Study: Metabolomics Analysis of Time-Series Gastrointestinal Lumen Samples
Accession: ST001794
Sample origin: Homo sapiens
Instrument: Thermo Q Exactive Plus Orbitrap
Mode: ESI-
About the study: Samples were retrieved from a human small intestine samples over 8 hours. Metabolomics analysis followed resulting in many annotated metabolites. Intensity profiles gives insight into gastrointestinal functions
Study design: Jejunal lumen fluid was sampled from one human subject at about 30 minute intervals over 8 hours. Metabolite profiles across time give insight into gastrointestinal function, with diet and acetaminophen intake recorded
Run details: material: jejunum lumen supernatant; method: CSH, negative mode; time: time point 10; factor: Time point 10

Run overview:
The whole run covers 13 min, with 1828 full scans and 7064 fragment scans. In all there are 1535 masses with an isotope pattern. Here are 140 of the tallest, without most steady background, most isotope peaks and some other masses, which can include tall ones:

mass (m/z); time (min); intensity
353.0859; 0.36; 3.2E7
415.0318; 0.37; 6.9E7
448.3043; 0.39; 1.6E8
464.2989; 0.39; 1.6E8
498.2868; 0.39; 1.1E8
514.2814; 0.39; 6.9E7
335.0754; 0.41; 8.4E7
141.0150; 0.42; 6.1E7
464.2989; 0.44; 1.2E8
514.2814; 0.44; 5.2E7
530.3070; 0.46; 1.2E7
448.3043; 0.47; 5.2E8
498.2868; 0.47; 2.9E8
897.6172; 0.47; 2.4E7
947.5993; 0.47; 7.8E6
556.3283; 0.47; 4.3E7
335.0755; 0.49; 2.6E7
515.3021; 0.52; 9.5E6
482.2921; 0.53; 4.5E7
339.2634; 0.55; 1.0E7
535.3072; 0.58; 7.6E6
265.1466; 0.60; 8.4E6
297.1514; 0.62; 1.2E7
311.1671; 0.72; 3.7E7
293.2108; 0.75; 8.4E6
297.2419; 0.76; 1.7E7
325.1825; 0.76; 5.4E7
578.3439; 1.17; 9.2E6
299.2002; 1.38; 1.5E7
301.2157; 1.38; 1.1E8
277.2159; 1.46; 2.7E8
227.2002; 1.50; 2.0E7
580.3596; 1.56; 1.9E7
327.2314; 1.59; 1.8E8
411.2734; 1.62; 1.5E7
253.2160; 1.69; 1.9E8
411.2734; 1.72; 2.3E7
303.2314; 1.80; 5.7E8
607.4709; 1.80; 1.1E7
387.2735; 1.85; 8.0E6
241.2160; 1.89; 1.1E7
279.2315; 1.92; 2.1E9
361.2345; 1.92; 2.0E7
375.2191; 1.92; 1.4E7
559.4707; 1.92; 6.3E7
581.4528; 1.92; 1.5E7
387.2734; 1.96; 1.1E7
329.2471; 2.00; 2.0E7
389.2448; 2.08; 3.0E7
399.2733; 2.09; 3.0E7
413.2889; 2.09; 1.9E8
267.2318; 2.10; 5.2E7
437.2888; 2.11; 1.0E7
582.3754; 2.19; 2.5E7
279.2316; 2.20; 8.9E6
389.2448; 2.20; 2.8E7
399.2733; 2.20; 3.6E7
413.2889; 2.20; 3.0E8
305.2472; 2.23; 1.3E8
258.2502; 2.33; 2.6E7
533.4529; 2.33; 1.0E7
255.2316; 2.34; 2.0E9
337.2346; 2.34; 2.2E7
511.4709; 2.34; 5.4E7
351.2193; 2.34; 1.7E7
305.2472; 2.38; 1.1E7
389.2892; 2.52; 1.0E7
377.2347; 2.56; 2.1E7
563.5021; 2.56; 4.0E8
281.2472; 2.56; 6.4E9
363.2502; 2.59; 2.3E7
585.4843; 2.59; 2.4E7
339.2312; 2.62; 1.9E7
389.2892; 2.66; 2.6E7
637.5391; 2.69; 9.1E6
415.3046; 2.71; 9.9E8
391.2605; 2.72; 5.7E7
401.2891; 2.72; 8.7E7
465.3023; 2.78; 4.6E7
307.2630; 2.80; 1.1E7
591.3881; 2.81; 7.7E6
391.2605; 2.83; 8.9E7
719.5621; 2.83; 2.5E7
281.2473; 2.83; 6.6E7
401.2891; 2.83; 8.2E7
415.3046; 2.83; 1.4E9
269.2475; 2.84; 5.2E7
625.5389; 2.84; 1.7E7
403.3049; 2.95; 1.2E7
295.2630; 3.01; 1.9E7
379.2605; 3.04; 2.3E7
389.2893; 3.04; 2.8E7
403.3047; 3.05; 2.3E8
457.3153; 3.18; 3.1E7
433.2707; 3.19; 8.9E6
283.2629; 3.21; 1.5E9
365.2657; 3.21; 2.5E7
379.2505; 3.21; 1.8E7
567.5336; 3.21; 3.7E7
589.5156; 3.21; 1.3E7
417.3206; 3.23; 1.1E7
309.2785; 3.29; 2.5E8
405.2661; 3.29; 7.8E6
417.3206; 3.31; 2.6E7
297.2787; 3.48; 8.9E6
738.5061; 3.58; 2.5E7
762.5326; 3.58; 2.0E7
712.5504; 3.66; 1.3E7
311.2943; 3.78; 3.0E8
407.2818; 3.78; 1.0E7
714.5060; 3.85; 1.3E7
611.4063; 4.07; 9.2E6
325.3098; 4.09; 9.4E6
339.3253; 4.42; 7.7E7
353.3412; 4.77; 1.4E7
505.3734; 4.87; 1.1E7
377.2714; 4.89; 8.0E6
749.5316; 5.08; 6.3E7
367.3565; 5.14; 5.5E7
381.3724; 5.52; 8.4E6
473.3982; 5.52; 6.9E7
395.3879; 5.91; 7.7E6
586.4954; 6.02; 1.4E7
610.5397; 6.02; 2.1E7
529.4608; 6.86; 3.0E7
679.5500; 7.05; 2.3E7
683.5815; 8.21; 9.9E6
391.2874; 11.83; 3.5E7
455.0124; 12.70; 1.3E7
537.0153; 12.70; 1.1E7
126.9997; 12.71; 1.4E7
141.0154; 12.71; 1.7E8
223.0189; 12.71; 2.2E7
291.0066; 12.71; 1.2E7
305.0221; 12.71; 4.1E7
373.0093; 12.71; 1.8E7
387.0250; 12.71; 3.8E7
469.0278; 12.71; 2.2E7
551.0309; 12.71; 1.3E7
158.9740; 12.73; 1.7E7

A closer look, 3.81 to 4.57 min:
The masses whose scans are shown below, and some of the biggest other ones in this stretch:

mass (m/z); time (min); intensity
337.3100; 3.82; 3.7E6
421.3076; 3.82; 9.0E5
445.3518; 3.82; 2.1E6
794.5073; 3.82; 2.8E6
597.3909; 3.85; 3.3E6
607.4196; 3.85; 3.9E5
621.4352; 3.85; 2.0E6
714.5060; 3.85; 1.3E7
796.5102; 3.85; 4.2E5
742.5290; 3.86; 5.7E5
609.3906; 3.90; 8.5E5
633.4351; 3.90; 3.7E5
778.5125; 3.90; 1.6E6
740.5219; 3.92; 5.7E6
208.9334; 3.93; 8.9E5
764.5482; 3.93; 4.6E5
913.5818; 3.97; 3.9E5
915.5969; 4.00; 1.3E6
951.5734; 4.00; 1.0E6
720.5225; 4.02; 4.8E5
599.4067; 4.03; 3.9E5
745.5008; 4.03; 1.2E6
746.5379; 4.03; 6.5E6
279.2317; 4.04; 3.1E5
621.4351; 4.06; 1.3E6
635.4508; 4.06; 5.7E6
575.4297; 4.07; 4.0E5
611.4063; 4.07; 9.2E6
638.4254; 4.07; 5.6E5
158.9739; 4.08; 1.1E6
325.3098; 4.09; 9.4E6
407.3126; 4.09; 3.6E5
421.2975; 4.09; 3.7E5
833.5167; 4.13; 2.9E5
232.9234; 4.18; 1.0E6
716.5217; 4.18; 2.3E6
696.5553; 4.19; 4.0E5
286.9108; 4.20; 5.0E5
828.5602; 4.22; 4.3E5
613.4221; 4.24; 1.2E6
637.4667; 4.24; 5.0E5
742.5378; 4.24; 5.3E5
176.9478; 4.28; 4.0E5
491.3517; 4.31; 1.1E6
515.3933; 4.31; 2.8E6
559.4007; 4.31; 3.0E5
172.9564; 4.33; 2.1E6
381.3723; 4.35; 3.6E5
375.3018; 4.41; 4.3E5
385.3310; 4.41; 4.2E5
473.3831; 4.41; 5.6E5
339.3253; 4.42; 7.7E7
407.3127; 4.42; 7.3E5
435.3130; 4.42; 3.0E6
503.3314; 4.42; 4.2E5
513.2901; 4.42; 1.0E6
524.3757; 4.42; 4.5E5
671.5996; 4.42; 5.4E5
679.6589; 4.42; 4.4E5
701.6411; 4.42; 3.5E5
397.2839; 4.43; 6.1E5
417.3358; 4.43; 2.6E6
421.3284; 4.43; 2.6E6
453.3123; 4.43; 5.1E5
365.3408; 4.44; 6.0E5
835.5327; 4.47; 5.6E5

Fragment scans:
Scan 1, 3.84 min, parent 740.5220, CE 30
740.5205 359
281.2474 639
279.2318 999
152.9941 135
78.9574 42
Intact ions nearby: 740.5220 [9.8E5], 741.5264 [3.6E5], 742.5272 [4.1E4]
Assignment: Ion C41H75NO8P-, likely [M-H]- of C41H76NO8P; structure open. Class: Glycerophospholipids.
Assigned peaks: 740.5205 precursor; 281.2474 C18H33O2-; 279.2318 C18H31O2-; 152.9941 C3H6O5P-

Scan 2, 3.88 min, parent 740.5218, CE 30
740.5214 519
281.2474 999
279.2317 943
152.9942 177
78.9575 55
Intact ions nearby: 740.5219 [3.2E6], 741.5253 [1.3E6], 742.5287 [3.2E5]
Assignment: Ion C41H75NO8P-, likely [M-H]- of C41H76NO8P; structure open. Class: Glycerophospholipids.
Assigned peaks: 740.5214 precursor; 281.2474 C18H33O2-; 279.2317 C18H31O2-; 152.9942 C3H6O5P-

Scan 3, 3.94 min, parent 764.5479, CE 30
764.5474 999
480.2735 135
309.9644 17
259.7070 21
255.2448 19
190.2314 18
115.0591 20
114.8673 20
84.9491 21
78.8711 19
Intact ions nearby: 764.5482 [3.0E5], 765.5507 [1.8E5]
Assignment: Ion formula probably C44H78NO7S-.

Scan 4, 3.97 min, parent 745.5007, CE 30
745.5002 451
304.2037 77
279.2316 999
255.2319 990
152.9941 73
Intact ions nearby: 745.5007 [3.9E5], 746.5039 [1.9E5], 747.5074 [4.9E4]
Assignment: Lipid: PG 16:0_18:2 (C40H75O10P, [M-H]-). Double-bond positions are not determined.
Assigned peaks: 745.5002 precursor; 279.2316 C18H31O2-; 255.2319 C16H31O2-; 152.9941 C3H6O5P-

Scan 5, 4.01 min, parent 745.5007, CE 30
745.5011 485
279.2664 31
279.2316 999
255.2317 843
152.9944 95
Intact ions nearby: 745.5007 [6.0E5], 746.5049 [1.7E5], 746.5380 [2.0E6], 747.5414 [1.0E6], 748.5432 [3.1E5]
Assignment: Level 3: PG 16:0_18:2 | C40H75O10P | [M-H]-. Double-bond positions are not determined.
Assigned peaks: 745.5011 precursor; 279.2316 C18H31O2-; 255.2317 C16H31O2-; 152.9944 C3H6O5P-

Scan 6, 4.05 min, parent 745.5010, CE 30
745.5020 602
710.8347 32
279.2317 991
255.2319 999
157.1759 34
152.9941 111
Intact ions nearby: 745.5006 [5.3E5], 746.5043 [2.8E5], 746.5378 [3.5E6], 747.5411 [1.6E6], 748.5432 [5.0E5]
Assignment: [M-H]- of PG 16:0_18:2, C40H75O10P (rule-based lipid annotation). Chain lengths come from the fragments; sn-positions and double-bond positions are open.
Assigned peaks: 745.5020 precursor; 279.2317 C18H31O2-; 255.2319 C16H31O2-; 152.9941 C3H6O5P-

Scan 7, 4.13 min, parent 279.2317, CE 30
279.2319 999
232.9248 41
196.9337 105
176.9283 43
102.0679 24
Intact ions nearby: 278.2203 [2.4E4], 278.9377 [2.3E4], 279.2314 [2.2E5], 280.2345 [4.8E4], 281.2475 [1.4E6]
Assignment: Ion formula probably C18H31O2-. Possibly formed in the source.

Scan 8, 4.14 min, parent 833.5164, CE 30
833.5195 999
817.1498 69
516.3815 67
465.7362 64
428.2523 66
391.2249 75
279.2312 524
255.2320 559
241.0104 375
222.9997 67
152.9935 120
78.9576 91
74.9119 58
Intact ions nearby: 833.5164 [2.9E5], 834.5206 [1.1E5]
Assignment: [M-H]- of PI 16:0_18:2, C43H79O13P (rule-based lipid annotation). Chain lengths come from the fragments; sn-positions and double-bond positions are open.
Assigned peaks: 833.5195 precursor; 279.2312 C18H31O2-; 255.2320 C16H31O2-; 241.0104 C6H10O8P-; 222.9997 C6H8O7P-

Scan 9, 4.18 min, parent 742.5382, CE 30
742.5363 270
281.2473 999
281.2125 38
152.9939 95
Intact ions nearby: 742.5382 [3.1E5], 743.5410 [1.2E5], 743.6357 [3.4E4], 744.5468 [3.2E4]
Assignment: Ion C41H77NO8P-, likely [M-H]- of C41H78NO8P; structure open.
Assigned peaks: 742.5363 precursor; 281.2473 C18H33O2-

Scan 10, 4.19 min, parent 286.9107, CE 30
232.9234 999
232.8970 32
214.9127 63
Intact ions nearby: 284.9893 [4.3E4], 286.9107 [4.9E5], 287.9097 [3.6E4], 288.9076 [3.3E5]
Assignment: Likely inorganic or metal-containing ion. A better scan would help confirm this.

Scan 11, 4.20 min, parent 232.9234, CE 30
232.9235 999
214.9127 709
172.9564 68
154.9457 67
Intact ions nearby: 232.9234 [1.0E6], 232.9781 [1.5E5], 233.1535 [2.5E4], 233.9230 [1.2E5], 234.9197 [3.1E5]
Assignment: Likely inorganic or metal-containing ion.

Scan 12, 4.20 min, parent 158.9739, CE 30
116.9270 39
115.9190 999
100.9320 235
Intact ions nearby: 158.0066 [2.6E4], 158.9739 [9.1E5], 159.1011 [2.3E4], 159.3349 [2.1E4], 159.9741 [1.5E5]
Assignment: Likely inorganic or metal-containing ion.

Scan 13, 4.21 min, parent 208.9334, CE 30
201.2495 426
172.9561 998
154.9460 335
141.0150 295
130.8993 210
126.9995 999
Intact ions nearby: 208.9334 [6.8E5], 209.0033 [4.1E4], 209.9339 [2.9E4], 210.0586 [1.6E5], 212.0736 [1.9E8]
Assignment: Ion formula probably C7H4Cl3O-. A better scan would help confirm this.

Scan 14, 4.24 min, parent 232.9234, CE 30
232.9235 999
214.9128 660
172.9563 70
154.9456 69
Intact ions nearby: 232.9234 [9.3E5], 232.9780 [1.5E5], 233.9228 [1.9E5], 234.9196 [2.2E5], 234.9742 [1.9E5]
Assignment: Likely inorganic or metal-containing ion.

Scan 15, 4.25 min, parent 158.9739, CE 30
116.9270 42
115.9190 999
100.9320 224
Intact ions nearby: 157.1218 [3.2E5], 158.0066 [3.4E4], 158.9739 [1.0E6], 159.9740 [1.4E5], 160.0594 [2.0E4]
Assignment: Likely inorganic or metal-containing ion.

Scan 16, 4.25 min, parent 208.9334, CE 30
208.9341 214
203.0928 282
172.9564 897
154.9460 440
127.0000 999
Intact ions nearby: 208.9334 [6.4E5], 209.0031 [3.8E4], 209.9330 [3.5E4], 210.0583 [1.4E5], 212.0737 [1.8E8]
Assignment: Ion C7H4Cl3O-, likely [M-H]- of C7H5Cl3O; structure open. A better scan would help confirm this.
Assigned peaks: 208.9341 precursor; 172.9564 C7H3Cl2O- loss of HCl

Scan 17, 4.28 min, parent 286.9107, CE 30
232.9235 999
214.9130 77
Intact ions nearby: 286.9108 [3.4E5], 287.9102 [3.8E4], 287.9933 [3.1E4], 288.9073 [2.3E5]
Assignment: Likely inorganic or metal-containing ion. A better scan would help confirm this.

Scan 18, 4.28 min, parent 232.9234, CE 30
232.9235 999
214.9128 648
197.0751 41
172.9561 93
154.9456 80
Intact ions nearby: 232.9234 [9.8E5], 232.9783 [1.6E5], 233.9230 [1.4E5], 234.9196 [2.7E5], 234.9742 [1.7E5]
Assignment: Likely inorganic or metal-containing ion.

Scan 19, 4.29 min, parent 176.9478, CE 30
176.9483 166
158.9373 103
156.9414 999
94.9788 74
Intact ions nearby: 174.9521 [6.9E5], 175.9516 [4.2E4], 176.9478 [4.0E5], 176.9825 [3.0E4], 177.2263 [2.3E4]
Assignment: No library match. Formula: undetermined. Neutral losses: H2O to 158.9373, HF to 156.9414.

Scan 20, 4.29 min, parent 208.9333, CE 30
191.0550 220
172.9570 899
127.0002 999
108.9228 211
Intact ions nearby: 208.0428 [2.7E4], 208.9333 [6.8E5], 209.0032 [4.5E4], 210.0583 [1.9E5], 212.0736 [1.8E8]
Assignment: Ion formula probably C7H4Cl3O-. A better scan would help confirm this. Much of the strong signal is not assigned to this ion.

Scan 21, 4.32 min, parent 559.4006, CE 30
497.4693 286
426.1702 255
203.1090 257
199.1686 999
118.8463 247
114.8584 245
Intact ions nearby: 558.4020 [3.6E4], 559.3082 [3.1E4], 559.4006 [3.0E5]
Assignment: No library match. Formula candidates: C34H55O6-, score 0.08.

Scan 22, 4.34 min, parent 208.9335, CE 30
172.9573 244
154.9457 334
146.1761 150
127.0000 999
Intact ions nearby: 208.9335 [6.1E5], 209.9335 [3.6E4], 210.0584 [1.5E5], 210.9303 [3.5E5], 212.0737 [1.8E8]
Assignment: Ion formula probably C7H4Cl3O-. A better scan would help confirm this.

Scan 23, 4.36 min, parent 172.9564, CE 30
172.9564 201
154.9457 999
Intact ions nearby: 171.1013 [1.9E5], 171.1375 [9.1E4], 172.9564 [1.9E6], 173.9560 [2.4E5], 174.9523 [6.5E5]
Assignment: Ion formula probably C7H3Cl2O-. Possibly formed in the source.

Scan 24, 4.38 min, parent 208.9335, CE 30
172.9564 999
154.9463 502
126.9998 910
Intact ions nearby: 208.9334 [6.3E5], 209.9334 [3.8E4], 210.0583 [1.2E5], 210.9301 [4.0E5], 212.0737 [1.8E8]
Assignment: Ion formula probably C7H4Cl3O-. A better scan would help confirm this.

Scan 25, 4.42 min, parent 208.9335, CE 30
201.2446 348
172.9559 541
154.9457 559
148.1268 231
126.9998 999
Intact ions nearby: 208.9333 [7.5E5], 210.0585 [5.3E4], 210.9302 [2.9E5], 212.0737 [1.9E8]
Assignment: Ion formula probably C7H4Cl3O-. A better scan would help confirm this.

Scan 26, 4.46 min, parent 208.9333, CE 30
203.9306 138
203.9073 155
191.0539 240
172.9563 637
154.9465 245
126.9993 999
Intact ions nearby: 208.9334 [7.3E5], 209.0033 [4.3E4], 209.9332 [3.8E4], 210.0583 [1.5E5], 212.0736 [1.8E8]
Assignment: Ion formula probably C7H4Cl3O-. A better scan would help confirm this. Much of the strong signal is not assigned to this ion.

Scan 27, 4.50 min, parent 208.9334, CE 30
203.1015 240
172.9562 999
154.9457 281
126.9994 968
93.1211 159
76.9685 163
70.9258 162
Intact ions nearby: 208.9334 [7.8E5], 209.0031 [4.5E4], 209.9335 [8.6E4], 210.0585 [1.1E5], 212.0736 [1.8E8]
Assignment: Ion formula probably C7H4Cl3O-. A better scan would help confirm this.

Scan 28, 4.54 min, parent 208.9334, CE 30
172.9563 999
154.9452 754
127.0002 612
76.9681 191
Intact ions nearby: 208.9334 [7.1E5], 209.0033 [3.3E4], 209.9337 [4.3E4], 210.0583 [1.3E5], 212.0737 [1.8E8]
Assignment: Ion C7H4Cl3O-, likely [M-H]- of C7H5Cl3O; structure open. A better scan would help confirm this.
Assigned peaks: 172.9563 C7H3Cl2O- loss of HCl

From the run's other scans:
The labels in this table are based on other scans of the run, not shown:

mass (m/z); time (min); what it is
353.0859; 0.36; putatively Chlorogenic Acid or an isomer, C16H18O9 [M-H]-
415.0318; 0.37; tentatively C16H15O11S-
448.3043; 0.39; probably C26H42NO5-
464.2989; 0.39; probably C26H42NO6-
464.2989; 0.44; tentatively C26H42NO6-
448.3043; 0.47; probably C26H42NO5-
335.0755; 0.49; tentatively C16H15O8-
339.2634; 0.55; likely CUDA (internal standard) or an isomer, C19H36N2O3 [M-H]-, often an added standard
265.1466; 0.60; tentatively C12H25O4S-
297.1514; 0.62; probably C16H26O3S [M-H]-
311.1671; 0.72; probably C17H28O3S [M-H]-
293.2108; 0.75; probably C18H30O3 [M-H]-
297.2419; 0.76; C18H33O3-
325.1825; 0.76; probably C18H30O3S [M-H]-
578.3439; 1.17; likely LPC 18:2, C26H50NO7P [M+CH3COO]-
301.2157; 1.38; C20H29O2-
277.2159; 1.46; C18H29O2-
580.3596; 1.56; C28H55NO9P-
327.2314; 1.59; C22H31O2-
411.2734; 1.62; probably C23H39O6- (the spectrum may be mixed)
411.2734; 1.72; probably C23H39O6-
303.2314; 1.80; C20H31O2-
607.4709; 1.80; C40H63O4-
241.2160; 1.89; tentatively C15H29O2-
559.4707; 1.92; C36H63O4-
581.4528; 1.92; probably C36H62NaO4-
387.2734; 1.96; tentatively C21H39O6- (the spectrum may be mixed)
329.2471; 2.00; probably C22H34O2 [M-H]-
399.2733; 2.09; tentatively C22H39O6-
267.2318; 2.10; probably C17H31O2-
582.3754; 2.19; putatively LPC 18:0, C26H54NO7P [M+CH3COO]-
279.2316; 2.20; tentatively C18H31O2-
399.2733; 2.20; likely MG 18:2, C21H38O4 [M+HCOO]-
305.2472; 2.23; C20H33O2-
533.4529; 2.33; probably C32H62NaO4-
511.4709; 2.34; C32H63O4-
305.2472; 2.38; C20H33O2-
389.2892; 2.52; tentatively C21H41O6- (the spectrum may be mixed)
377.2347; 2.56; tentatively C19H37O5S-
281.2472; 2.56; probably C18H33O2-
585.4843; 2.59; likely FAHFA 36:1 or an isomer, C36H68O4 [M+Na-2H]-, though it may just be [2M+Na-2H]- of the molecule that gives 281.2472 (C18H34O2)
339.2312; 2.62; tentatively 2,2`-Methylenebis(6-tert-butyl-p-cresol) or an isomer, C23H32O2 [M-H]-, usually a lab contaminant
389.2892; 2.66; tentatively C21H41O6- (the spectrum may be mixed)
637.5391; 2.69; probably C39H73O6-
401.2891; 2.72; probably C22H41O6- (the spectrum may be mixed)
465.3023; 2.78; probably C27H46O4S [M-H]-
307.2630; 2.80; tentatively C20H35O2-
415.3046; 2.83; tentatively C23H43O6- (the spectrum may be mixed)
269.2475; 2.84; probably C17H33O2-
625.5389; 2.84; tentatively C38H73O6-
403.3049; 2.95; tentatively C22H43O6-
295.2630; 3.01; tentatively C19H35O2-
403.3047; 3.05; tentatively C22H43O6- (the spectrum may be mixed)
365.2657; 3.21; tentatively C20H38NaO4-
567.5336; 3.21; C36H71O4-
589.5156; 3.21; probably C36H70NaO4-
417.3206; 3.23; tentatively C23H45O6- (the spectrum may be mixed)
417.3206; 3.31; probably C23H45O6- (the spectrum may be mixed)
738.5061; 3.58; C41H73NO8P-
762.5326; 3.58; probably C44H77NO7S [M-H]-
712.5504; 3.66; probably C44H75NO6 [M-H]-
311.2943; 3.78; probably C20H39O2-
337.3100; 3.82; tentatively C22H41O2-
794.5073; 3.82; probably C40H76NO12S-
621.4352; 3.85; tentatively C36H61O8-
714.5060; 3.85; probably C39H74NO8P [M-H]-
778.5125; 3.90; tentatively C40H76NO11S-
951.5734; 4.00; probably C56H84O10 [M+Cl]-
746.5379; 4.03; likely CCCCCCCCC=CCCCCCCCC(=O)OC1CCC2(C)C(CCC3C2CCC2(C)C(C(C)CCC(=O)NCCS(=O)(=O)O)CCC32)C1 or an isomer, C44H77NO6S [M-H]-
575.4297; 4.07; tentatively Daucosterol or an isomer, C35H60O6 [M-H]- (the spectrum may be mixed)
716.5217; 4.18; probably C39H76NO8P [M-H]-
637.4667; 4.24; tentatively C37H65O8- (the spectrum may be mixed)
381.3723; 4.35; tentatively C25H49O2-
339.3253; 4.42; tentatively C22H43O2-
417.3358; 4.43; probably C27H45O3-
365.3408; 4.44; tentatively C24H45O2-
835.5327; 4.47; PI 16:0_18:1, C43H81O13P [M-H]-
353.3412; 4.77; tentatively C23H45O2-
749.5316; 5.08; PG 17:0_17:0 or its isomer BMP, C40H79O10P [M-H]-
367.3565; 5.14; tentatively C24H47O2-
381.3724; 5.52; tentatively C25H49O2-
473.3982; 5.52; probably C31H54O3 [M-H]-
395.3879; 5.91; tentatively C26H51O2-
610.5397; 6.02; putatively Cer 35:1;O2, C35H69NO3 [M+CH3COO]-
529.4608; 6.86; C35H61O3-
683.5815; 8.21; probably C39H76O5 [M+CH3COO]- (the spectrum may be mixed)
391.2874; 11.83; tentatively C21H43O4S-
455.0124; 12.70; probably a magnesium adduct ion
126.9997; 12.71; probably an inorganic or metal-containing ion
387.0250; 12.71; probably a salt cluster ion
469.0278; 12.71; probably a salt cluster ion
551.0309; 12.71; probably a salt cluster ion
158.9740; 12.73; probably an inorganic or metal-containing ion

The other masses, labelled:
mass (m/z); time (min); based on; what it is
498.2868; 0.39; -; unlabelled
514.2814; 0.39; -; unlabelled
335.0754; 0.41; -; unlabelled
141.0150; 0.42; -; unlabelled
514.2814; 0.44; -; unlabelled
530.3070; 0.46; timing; probably [M-H+CH3COONa]- of the molecule that gives 448.3043 (C26H43NO5)
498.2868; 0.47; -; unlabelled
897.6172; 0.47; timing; probably [2M-H]- of the molecule that gives 448.3043 (C26H43NO5)
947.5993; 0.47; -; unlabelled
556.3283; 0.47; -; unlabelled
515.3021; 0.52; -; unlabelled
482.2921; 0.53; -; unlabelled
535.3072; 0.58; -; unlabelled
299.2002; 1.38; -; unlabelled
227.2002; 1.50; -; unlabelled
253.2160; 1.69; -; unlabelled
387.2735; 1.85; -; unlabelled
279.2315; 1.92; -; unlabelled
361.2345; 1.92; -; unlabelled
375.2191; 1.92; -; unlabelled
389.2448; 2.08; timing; probably [M+Cl]- of the molecule that gives 399.2733 (tentatively C21H38O4)
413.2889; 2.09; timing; probably [M+CH3COO]- of the molecule that gives 399.2733 (tentatively C21H38O4)
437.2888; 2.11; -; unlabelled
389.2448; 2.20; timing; probably [M+Cl]- of the molecule that gives 399.2733 (likely MG 18:2)
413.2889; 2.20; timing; probably [M+CH3COO]- of the molecule that gives 399.2733 (likely MG 18:2)
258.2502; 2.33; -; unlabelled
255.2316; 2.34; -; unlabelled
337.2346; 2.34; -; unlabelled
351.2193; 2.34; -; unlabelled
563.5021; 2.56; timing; probably [2M-H]- of the molecule that gives 281.2472 (C18H34O2)
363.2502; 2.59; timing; probably [M-H+CH3COONa]- of the molecule that gives 281.2472 (C18H34O2)
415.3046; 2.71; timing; probably [M+CH3COO]- of the molecule that gives 401.2891 (C21H40O4)
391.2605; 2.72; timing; probably [M+Cl]- of the molecule that gives 401.2891 (C21H40O4)
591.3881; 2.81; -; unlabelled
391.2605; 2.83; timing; probably [M+Cl]- of the molecule that gives 415.3046 (tentatively C21H40O4)
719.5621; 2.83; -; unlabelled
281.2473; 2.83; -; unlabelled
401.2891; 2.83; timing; probably [M+HCOO]- of the molecule that gives 415.3046 (tentatively C21H40O4)
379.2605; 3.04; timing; probably [M+Cl]- of the molecule that gives 403.3047 (tentatively C20H40O4)
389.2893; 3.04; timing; probably [M+HCOO]- of the molecule that gives 403.3047 (tentatively C20H40O4)
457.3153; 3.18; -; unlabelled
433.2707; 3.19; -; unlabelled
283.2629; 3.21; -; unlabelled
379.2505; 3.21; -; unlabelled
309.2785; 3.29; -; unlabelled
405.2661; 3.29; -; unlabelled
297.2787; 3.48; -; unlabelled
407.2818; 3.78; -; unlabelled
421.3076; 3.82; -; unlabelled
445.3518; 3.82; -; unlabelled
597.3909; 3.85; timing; probably [M+Cl]- of the molecule that gives 621.4352 (tentatively C34H58O6)
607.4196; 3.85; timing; probably [M+HCOO]- of the molecule that gives 621.4352 (tentatively C34H58O6)
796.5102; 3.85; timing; probably [M-H+CH3COONa]- of the molecule that gives 714.5060 (C39H74NO8P)
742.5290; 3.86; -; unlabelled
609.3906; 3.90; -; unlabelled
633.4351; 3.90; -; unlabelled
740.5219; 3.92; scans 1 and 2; probably C41H76NO8P [M-H]-
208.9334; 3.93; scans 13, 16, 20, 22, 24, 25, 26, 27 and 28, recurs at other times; probably C7H5Cl3O [M-H]- (perhaps background, or a peak's tail)
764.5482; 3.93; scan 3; tentatively C44H78NO7S-
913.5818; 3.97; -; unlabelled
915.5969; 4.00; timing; probably [M-H]- of the molecule that gives 951.5734 (C56H84O10)
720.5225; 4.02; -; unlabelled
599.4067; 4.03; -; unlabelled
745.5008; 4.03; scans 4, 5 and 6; PG 16:0_18:2 or its isomer BMP, C40H75O10P [M-H]-
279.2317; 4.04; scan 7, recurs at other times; tentatively C18H31O2- (perhaps background, or a peak's tail)
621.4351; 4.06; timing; probably [M+HCOO]- of the molecule that gives 575.4297 (tentatively Daucosterol or an isomer)
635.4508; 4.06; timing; probably [M+CH3COO]- of the molecule that gives 575.4297 (tentatively Daucosterol or an isomer)
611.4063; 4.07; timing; probably [M+Cl]- of the molecule that gives 575.4297 (tentatively Daucosterol or an isomer)
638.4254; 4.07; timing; probably [M+NO3]- of the molecule that gives 575.4297 (tentatively Daucosterol or an isomer)
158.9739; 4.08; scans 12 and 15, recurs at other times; probably an inorganic or metal-containing ion (perhaps background, or a peak's tail)
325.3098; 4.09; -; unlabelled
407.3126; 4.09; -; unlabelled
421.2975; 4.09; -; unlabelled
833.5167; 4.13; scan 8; PI 16:0_18:2, C43H79O13P [M-H]-
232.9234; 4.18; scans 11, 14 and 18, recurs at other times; probably an inorganic or metal-containing ion (perhaps background, or a peak's tail)
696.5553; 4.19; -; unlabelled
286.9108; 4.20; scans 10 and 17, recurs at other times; probably an inorganic or metal-containing ion (perhaps background, or a peak's tail)
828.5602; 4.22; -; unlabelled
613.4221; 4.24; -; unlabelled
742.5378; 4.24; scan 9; probably C41H78NO8P [M-H]-
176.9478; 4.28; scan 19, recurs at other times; unlabelled (perhaps background, or a peak's tail)
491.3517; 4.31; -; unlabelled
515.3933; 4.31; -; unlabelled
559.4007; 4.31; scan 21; unlabelled
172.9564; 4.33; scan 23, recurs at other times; tentatively C7H3Cl2O- (perhaps background, or a peak's tail)
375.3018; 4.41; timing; probably [M+Cl]- of the molecule that gives 339.3253 (tentatively C22H44O2)
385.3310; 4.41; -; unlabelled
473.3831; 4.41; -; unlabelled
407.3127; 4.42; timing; probably [M-H+HCOONa]- of the molecule that gives 339.3253 (tentatively C22H44O2)
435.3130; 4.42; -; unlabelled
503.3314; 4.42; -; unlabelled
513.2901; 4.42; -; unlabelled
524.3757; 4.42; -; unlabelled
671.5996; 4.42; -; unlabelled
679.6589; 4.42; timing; probably [2M-H]- of the molecule that gives 339.3253 (tentatively C22H44O2)
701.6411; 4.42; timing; probably [2M+Na-2H]- of the molecule that gives 339.3253 (tentatively C22H44O2)
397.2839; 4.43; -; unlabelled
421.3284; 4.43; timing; probably [M-H+CH3COONa]- of the molecule that gives 339.3253 (tentatively C22H44O2)
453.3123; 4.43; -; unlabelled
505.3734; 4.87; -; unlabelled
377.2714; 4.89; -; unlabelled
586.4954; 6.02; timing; probably [M+Cl]- of the molecule that gives 610.5397 (putatively Cer 35:1;O2)
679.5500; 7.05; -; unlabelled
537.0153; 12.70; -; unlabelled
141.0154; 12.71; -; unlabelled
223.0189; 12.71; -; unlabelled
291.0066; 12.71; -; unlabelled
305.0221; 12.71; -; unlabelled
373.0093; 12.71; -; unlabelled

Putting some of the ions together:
- At 0.47 min, 3 masses probably come from one molecule, C26H43NO5: 448.3043 [M-H]-, 530.3070 [M-H+CH3COONa]- and 897.6172 [2M-H]-.
- At 2.09 min, 3 masses probably come from one molecule, C21H38O4: 399.2733 [M+HCOO]-, 413.2889 [M+CH3COO]- and 389.2448 [M+Cl]-.
- At 2.20 min, 3 masses probably come from one molecule, likely MG 18:2 (C21H38O4): 399.2733 [M+HCOO]-, 413.2889 [M+CH3COO]- and 389.2448 [M+Cl]-.
- At 2.56 min, 3 masses probably come from one molecule, C18H34O2: 281.2472 [M-H]-, 363.2502 [M-H+CH3COONa]- and 563.5021 [2M-H]-.
- At 2.72 min, 3 masses probably come from one molecule, C21H40O4: 401.2891 [M+HCOO]-, 415.3046 [M+CH3COO]- and 391.2605 [M+Cl]-.
- At 2.83 min, 3 masses probably come from one molecule, C21H40O4: 415.3046 [M+CH3COO]-, 401.2891 [M+HCOO]- and 391.2605 [M+Cl]-.
- At 3.05 min, 3 masses probably come from one molecule, C20H40O4: 403.3047 [M+CH3COO]-, 389.2893 [M+HCOO]- and 379.2605 [M+Cl]-.
- At 3.85 min, 3 masses probably come from one molecule, C34H58O6: 621.4352 [M+CH3COO]-, 607.4196 [M+HCOO]- and 597.3909 [M+Cl]-.
- At 3.85 min, 2 masses probably come from one molecule, C39H74NO8P: 714.5060 [M-H]- and 796.5102 [M-H+CH3COONa]-.
- At 4.00 min, 2 masses probably come from one molecule, C56H84O10: 951.5734 [M+Cl]- and 915.5969 [M-H]-.
- At 4.07 min, 5 masses probably come from one molecule, tentatively Daucosterol or an isomer (C35H60O6): 575.4297 [M-H]-, 621.4351 [M+HCOO]-, 635.4508 [M+CH3COO]-, 611.4063 [M+Cl]- and 638.4254 [M+NO3]-.
- At 4.42 min, 6 masses probably come from one molecule, C22H44O2: 339.3253 [M-H]-, 375.3018 [M+Cl]-, 407.3127 [M-H+HCOONa]-, 421.3284 [M-H+CH3COONa]-, 679.6589 [2M-H]- and 701.6411 [2M+Na-2H]-.
- At 6.02 min, 2 masses probably come from one molecule, putatively Cer 35:1;O2 (C35H69NO3): 610.5397 [M+CH3COO]- and 586.4954 [M+Cl]-.